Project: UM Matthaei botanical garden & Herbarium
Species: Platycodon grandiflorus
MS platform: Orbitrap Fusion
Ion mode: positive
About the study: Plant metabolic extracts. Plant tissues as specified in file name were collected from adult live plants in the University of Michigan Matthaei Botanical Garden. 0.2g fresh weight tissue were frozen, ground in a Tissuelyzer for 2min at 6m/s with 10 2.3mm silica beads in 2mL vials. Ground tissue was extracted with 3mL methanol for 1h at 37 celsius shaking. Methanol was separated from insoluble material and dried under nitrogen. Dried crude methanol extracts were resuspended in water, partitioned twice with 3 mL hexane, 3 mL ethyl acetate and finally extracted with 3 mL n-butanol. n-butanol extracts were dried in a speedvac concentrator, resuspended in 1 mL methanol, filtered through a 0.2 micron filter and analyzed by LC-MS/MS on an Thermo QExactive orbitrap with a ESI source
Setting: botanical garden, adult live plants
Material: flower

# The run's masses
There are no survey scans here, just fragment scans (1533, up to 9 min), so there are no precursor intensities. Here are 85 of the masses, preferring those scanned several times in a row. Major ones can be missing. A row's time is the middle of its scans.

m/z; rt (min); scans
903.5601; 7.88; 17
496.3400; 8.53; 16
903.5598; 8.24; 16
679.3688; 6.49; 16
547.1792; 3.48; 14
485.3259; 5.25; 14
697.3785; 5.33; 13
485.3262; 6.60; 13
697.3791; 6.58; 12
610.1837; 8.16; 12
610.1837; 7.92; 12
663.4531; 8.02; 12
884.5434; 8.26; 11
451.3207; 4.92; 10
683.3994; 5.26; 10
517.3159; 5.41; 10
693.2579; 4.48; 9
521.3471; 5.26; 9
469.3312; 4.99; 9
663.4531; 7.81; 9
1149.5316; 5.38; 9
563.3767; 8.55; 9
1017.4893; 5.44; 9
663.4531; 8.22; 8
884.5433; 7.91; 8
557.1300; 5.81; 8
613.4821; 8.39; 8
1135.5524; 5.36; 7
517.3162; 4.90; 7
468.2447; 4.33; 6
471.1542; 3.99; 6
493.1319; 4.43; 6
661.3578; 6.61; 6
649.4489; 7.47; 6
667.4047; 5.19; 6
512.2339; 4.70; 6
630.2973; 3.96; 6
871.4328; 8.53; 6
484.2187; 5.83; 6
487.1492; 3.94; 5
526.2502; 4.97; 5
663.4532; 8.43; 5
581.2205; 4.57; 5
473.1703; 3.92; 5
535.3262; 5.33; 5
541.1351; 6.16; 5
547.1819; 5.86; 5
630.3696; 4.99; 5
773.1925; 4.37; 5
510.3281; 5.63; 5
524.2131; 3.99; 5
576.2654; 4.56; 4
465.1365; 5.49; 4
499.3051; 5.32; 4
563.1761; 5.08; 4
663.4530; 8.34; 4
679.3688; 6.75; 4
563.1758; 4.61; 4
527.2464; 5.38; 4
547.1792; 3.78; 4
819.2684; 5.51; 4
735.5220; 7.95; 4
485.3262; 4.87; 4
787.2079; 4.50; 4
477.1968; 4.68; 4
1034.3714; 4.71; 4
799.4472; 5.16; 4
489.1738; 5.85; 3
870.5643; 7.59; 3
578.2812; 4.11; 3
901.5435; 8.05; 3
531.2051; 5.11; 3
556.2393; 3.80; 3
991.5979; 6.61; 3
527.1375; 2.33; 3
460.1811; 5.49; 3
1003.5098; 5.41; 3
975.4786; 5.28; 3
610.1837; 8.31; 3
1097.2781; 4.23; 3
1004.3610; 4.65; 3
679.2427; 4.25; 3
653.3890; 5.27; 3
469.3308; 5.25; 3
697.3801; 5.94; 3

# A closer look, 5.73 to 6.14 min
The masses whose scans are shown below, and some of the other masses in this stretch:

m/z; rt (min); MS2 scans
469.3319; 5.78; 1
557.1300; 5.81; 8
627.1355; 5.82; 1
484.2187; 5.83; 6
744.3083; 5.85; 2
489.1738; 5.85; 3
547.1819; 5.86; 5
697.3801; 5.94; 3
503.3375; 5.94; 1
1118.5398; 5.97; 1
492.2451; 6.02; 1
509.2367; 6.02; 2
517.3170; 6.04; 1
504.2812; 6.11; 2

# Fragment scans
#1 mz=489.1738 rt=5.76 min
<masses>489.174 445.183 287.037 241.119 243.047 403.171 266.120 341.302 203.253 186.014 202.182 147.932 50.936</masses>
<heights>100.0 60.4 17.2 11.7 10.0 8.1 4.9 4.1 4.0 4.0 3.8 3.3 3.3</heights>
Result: Likely formula C23H30O10 ([M+Na]+, ion C23H30NaO10+).
Fragment ions:
  m/z 241.119 C14H18NaO2+
  m/z 243.047 C8H12NaO7+
  m/z 287.037 C9H12NaO9+
  m/z 403.171 C20H28NaO7+ (loss of C3H2O3)
  m/z 445.183 C22H30NaO8+ (loss of CO2)
  m/z 489.174 C23H30NaO10+ precursor

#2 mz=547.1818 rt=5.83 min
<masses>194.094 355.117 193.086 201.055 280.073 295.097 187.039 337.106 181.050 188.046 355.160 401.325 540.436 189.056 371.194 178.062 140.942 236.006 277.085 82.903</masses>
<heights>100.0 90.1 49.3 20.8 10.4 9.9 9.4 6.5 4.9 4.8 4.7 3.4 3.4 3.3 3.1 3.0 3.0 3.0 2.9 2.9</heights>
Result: Ion formula probably C27H31O12+.
Fragment ions:
  m/z 181.050 C9H9O4+
  m/z 187.039 C11H7O3+
  m/z 193.086 C11H13O3+
  m/z 194.094 C11H14O3+•
  m/z 201.055 C12H9O3+
  m/z 280.073 C17H12O4+•
  m/z 295.097 C18H15O4+
  m/z 337.106 C20H17O5+
  m/z 355.117 C20H19O6+

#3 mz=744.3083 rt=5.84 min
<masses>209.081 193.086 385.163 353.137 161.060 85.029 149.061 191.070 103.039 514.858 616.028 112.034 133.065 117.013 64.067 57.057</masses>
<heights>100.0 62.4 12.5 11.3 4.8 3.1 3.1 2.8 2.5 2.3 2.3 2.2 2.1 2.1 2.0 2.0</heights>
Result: Likely formula C34H46O17 ([M+NH4]+, ion C34H50NO17+).
Fragment ions:
  m/z 161.060 C10H9O2+
  m/z 193.086 C11H13O3+
  m/z 209.081 C11H13O4+
  m/z 385.163 C22H25O6+
Chance of each structure for C34H46O17 [M+NH4]+:
  COc1cc(C=CCOCC=Cc2cc(OC)c(OC3OC(CO)C(O)C(O)C3O)c(OC)c2)cc(OC)c1OC1OC(CO)C(O)C(O)C1O: 0.13
  COc1cc(C=CCc2c(C=CCO)cc(OC)c(OC3OC(CO)C(O)C(O)C3O)c2OC)cc(OC)c1OC1OC(CO)C(O)C(O)C1O: 0.09
  none of these: 0.78

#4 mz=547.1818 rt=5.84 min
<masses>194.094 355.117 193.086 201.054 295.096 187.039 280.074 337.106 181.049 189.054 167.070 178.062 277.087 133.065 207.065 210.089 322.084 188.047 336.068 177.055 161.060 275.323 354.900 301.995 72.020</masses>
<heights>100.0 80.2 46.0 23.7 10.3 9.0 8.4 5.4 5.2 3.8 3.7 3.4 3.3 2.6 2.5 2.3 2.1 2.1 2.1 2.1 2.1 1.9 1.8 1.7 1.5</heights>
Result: Ion formula probably C27H31O12+.
Fragment ions:
  m/z 181.049 C9H9O4+
  m/z 187.039 C11H7O3+
  m/z 193.086 C11H13O3+
  m/z 194.094 C11H14O3+•
  m/z 201.054 C12H9O3+
  m/z 295.096 C18H15O4+
  m/z 337.106 C20H17O5+
  m/z 355.117 C20H19O6+

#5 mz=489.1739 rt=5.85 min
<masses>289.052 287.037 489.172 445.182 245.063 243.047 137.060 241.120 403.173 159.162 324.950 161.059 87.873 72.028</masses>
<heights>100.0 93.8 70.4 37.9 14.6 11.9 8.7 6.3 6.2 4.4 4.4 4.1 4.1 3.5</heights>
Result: Likely formula C23H30O10 ([M+Na]+, ion C23H30NaO10+).
Fragment ions:
  m/z 137.060 C8H9O2+
  m/z 161.059 C10H9O2+
  m/z 241.120 C14H18NaO2+
  m/z 243.047 C8H12NaO7+
  m/z 245.063 C8H14NaO7+
  m/z 287.037 C9H12NaO9+
  m/z 289.052 C9H14NaO9+
  m/z 403.173 C20H28NaO7+ (loss of C3H2O3)
  m/z 445.182 C22H30NaO8+ (loss of CO2)
  m/z 489.172 C23H30NaO10+ precursor

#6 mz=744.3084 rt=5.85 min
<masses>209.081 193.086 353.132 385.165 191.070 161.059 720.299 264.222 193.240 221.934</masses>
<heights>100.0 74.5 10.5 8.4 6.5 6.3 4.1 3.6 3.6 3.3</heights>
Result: Likely formula C34H46O17 ([M+NH4]+, ion C34H50NO17+).
Fragment ions:
  m/z 161.059 C10H9O2+
  m/z 191.070 C11H11O3+
  m/z 193.086 C11H13O3+
  m/z 209.081 C11H13O4+
  m/z 353.132 C28H17+
  m/z 385.165 C22H25O6+
Chance of each structure for C34H46O17 [M+NH4]+:
  COc1cc(C=CCOCC=Cc2cc(OC)c(OC3OC(CO)C(O)C(O)C3O)c(OC)c2)cc(OC)c1OC1OC(CO)C(O)C(O)C1O: 0.13
  COc1cc(C=CCc2c(C=CCO)cc(OC)c(OC3OC(CO)C(O)C(O)C3O)c2OC)cc(OC)c1OC1OC(CO)C(O)C(O)C1O: 0.09
  none of these: 0.78

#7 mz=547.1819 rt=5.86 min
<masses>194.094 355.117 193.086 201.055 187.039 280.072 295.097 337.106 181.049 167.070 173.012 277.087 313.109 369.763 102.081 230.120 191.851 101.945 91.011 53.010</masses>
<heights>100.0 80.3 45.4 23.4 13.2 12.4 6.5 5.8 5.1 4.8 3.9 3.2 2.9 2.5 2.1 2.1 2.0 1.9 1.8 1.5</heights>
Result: Ion formula probably C27H31O12+.
Fragment ions:
  m/z 167.070 C9H11O3+
  m/z 181.049 C9H9O4+
  m/z 187.039 C11H7O3+
  m/z 193.086 C11H13O3+
  m/z 194.094 C11H14O3+•
  m/z 201.055 C12H9O3+
  m/z 280.072 C17H12O4+•
  m/z 295.097 C18H15O4+
  m/z 337.106 C20H17O5+
  m/z 355.117 C20H19O6+

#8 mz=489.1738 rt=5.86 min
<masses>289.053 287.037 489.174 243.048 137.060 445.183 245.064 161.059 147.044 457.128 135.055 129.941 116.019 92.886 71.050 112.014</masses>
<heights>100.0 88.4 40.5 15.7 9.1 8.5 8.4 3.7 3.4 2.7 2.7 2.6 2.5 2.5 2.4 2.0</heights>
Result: Likely formula C23H30O10 ([M+Na]+, ion C23H30NaO10+).
Fragment ions:
  m/z 137.060 C8H9O2+
  m/z 243.048 C8H12NaO7+
  m/z 245.064 C8H14NaO7+
  m/z 287.037 C9H12NaO9+
  m/z 289.053 C9H14NaO9+
  m/z 445.183 C22H30NaO8+ (loss of CO2)
  m/z 489.174 C23H30NaO10+ precursor

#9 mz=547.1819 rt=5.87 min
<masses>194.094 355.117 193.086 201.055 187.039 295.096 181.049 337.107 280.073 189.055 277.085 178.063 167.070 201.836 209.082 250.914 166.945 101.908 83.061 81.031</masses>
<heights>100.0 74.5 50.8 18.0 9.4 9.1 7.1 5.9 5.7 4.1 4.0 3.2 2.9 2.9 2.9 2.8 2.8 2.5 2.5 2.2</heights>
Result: Ion formula probably C27H31O12+.
Fragment ions:
  m/z 181.049 C9H9O4+
  m/z 187.039 C11H7O3+
  m/z 189.055 C11H9O3+
  m/z 193.086 C11H13O3+
  m/z 194.094 C11H14O3+•
  m/z 201.055 C12H9O3+
  m/z 295.096 C18H15O4+
  m/z 337.107 C20H17O5+
  m/z 355.117 C20H19O6+

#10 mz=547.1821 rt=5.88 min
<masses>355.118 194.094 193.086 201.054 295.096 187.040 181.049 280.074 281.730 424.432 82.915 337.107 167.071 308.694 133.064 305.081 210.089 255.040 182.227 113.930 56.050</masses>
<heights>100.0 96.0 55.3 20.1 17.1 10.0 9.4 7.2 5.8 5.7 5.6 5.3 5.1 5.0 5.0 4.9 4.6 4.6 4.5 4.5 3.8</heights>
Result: Ion formula probably C27H31O12+.
Fragment ions:
  m/z 133.064 C9H9O+
  m/z 167.071 C9H11O3+
  m/z 181.049 C9H9O4+
  m/z 193.086 C11H13O3+
  m/z 194.094 C11H14O3+•
  m/z 201.054 C12H9O3+
  m/z 295.096 C18H15O4+
  m/z 305.081 C19H13O4+
  m/z 337.107 C20H17O5+
  m/z 355.118 C20H19O6+

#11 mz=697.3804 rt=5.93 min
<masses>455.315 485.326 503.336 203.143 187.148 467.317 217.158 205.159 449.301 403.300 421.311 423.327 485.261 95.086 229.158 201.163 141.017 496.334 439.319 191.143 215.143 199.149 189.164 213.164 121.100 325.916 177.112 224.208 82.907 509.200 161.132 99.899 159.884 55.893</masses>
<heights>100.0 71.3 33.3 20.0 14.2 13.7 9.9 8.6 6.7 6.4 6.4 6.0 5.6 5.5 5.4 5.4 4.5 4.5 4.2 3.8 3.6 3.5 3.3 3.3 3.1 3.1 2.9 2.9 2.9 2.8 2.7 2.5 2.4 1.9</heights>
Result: Likely formula C36H56O13 ([M+H]+, ion C36H57O13+).
Fragment ions:
  m/z 95.086 C7H11+
  m/z 141.017 C6H5O4+
  m/z 187.148 C14H19+
  m/z 201.163 C15H21+
  m/z 203.143 C14H19O+
  m/z 205.159 C14H21O+
  m/z 217.158 C15H21O+
  m/z 229.158 C16H21O+
  m/z 421.311 C29H41O2+
  m/z 423.327 C29H43O2+
  m/z 439.319 C29H43O3+
  m/z 455.315 C29H43O4+
  m/z 467.317 C30H43O4+
  m/z 485.261 C21H41O12+
  m/z 485.326 C30H45O5+
  m/z 503.336 C30H47O6+

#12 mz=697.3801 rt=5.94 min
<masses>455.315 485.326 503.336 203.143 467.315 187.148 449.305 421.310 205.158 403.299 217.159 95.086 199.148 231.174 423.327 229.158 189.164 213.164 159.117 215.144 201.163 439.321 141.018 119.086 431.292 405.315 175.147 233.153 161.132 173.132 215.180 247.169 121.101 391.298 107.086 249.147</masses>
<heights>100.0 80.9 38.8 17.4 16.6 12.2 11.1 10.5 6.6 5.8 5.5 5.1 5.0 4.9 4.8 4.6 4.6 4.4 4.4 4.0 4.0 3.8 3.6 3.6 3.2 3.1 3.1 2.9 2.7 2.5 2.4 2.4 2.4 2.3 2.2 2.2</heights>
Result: Likely formula C36H56O13 ([M+H]+, ion C36H57O13+). Likely class: Steroids and steroid derivatives.
Fragment ions:
  m/z 95.086 C7H11+
  m/z 159.117 C12H15+
  m/z 187.148 C14H19+
  m/z 189.164 C14H21+
  m/z 199.148 C15H19+
  m/z 203.143 C14H19O+
  m/z 205.158 C14H21O+
  m/z 213.164 C16H21+
  m/z 217.159 C15H21O+
  m/z 229.158 C16H21O+
  m/z 231.174 C16H23O+
  m/z 421.310 C29H41O2+
  m/z 423.327 C29H43O2+
  m/z 455.315 C29H43O4+
  m/z 467.315 C30H43O4+
  m/z 485.326 C30H45O5+
  m/z 503.336 C30H47O6+

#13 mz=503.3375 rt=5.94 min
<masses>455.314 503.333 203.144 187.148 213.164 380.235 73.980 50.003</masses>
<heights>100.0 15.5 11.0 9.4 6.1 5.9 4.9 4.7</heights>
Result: Ion formula probably C30H47O6+.
Fragment ions:
  m/z 187.148 C14H19+
  m/z 203.144 C14H19O+
  m/z 213.164 C16H21+
  m/z 455.314 C29H43O4+ (loss of CH4O2)
  m/z 503.333 C30H47O6+ precursor

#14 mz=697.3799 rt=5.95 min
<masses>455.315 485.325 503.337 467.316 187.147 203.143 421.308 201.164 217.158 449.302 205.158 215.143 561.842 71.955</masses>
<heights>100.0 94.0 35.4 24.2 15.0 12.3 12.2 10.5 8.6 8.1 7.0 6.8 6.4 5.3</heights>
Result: Likely formula C36H56O13 ([M+H]+, ion C36H57O13+). Likely class: Steroids and steroid derivatives.
Fragment ions:
  m/z 187.147 C14H19+
  m/z 201.164 C15H21+
  m/z 203.143 C14H19O+
  m/z 205.158 C14H21O+
  m/z 215.143 C15H19O+
  m/z 217.158 C15H21O+
  m/z 421.308 C29H41O2+
  m/z 455.315 C29H43O4+
  m/z 467.316 C30H43O4+
  m/z 485.325 C30H45O5+
  m/z 503.337 C30H47O6+

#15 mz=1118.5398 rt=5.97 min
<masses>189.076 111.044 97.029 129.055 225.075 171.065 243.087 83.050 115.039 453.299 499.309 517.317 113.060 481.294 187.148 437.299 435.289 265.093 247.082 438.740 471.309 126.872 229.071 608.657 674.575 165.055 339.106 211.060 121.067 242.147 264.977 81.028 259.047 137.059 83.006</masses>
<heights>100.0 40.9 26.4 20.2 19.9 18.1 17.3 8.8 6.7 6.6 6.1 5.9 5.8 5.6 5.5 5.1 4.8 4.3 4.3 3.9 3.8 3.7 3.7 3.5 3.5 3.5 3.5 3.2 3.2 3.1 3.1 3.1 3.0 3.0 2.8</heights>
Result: Ion formula probably C53H84NO24+.
Fragment ions:
  m/z 83.050 C5H7O+
  m/z 97.029 C5H5O2+
  m/z 111.044 C6H7O2+
  m/z 113.060 C6H9O2+
  m/z 115.039 C5H7O3+
  m/z 129.055 C6H9O3+
  m/z 171.065 C8H11O4+
  m/z 187.148 C14H19+
  m/z 189.076 C8H13O5+
  m/z 225.075 C11H13O5+
  m/z 243.087 C11H15O6+
  m/z 247.082 C10H15O7+
  m/z 265.093 C10H17O8+
  m/z 435.289 C29H39O3+
  m/z 453.299 C29H41O4+
  m/z 481.294 C30H41O5+
  m/z 517.317 C30H45O7+

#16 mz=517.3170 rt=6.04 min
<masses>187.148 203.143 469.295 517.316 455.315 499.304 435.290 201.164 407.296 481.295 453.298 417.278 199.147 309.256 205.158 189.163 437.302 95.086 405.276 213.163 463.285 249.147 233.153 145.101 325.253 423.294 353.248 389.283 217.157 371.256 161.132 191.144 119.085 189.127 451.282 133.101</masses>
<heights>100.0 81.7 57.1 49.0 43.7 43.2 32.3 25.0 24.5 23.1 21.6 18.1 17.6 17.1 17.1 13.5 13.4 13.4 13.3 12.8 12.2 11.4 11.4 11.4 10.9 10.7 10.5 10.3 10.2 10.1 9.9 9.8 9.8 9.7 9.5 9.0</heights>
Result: Likely formula C30H44O7 ([M+H]+, ion C30H45O7+).
Fragment ions:
  m/z 95.086 C7H11+
  m/z 119.085 C9H11+
  m/z 133.101 C10H13+
  m/z 145.101 C11H13+
  m/z 161.132 C12H17+
  m/z 187.148 C14H19+
  m/z 189.127 C13H17O+
  m/z 189.163 C14H21+
  m/z 191.144 C13H19O+
  m/z 199.147 C15H19+
  m/z 201.164 C15H21+
  m/z 203.143 C14H19O+
  m/z 205.158 C14H21O+
  m/z 213.163 C16H21+
  m/z 233.153 C15H21O2+
  m/z 325.253 C23H33O+
  m/z 353.248 C24H33O2+
  m/z 389.283 C28H37O+
  m/z 407.296 C28H39O2+
  m/z 417.278 C29H37O2+
  m/z 435.290 C29H39O3+
  m/z 451.282 C29H39O4+
  m/z 453.298 C29H41O4+ (loss of CH2O2 + H2O)
  m/z 455.315 C29H43O4+ (loss of CH2O3)
  m/z 463.285 C30H39O4+ (loss of 3 H2O)
  m/z 469.295 C29H41O5+ (loss of CH4O2)
  m/z 481.295 C30H41O5+ (loss of 2 H2O)
  m/z 499.304 C30H43O6+ (loss of H2O)
  m/z 517.316 C30H45O7+ precursor

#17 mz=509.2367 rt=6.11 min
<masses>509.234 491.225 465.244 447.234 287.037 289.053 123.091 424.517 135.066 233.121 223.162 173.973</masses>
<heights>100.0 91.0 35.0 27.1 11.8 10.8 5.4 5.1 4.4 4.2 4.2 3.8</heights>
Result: Likely formula C24H38O10 ([M+Na]+, ion C24H38NaO10+).
Fragment ions:
  m/z 287.037 C9H12NaO9+
  m/z 289.053 C9H14NaO9+
  m/z 447.234 C23H36NaO7+ (loss of CH2O3)
  m/z 465.244 C23H38NaO8+ (loss of CO2)
  m/z 491.225 C24H36NaO9+ (loss of H2O)
  m/z 509.234 C24H38NaO10+ precursor

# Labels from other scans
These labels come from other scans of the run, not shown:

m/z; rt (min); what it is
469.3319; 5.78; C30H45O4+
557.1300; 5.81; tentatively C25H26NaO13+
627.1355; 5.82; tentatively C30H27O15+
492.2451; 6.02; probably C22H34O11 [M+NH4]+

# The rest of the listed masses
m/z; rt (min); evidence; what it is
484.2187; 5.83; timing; probably [M+NH4]+ of the molecule that gives 489.1738 (C23H30O10)
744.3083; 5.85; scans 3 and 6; probably C34H46O17 [M+NH4]+
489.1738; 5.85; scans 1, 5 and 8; probably C23H30O10 [M+Na]+
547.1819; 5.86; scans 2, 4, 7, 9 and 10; tentatively C27H31O12+
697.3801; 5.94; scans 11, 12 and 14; probably C36H56O13 [M+H]+
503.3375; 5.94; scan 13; tentatively C30H47O6+
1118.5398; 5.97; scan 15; tentatively C53H84NO24+
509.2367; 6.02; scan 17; probably C24H38O10 [M+Na]+
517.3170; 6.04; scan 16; probably C30H44O7 [M+H]+
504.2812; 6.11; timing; probably [M+NH4]+ of the molecule that gives 509.2367 (C24H38O10)

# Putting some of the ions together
- At 5.85 min, 2 masses probably come from one molecule, C23H30O10: 489.1738 [M+Na]+ and 484.2187 [M+NH4]+.
- At 6.02 min, 2 masses probably come from one molecule, C24H38O10: 509.2367 [M+Na]+ and 504.2812 [M+NH4]+.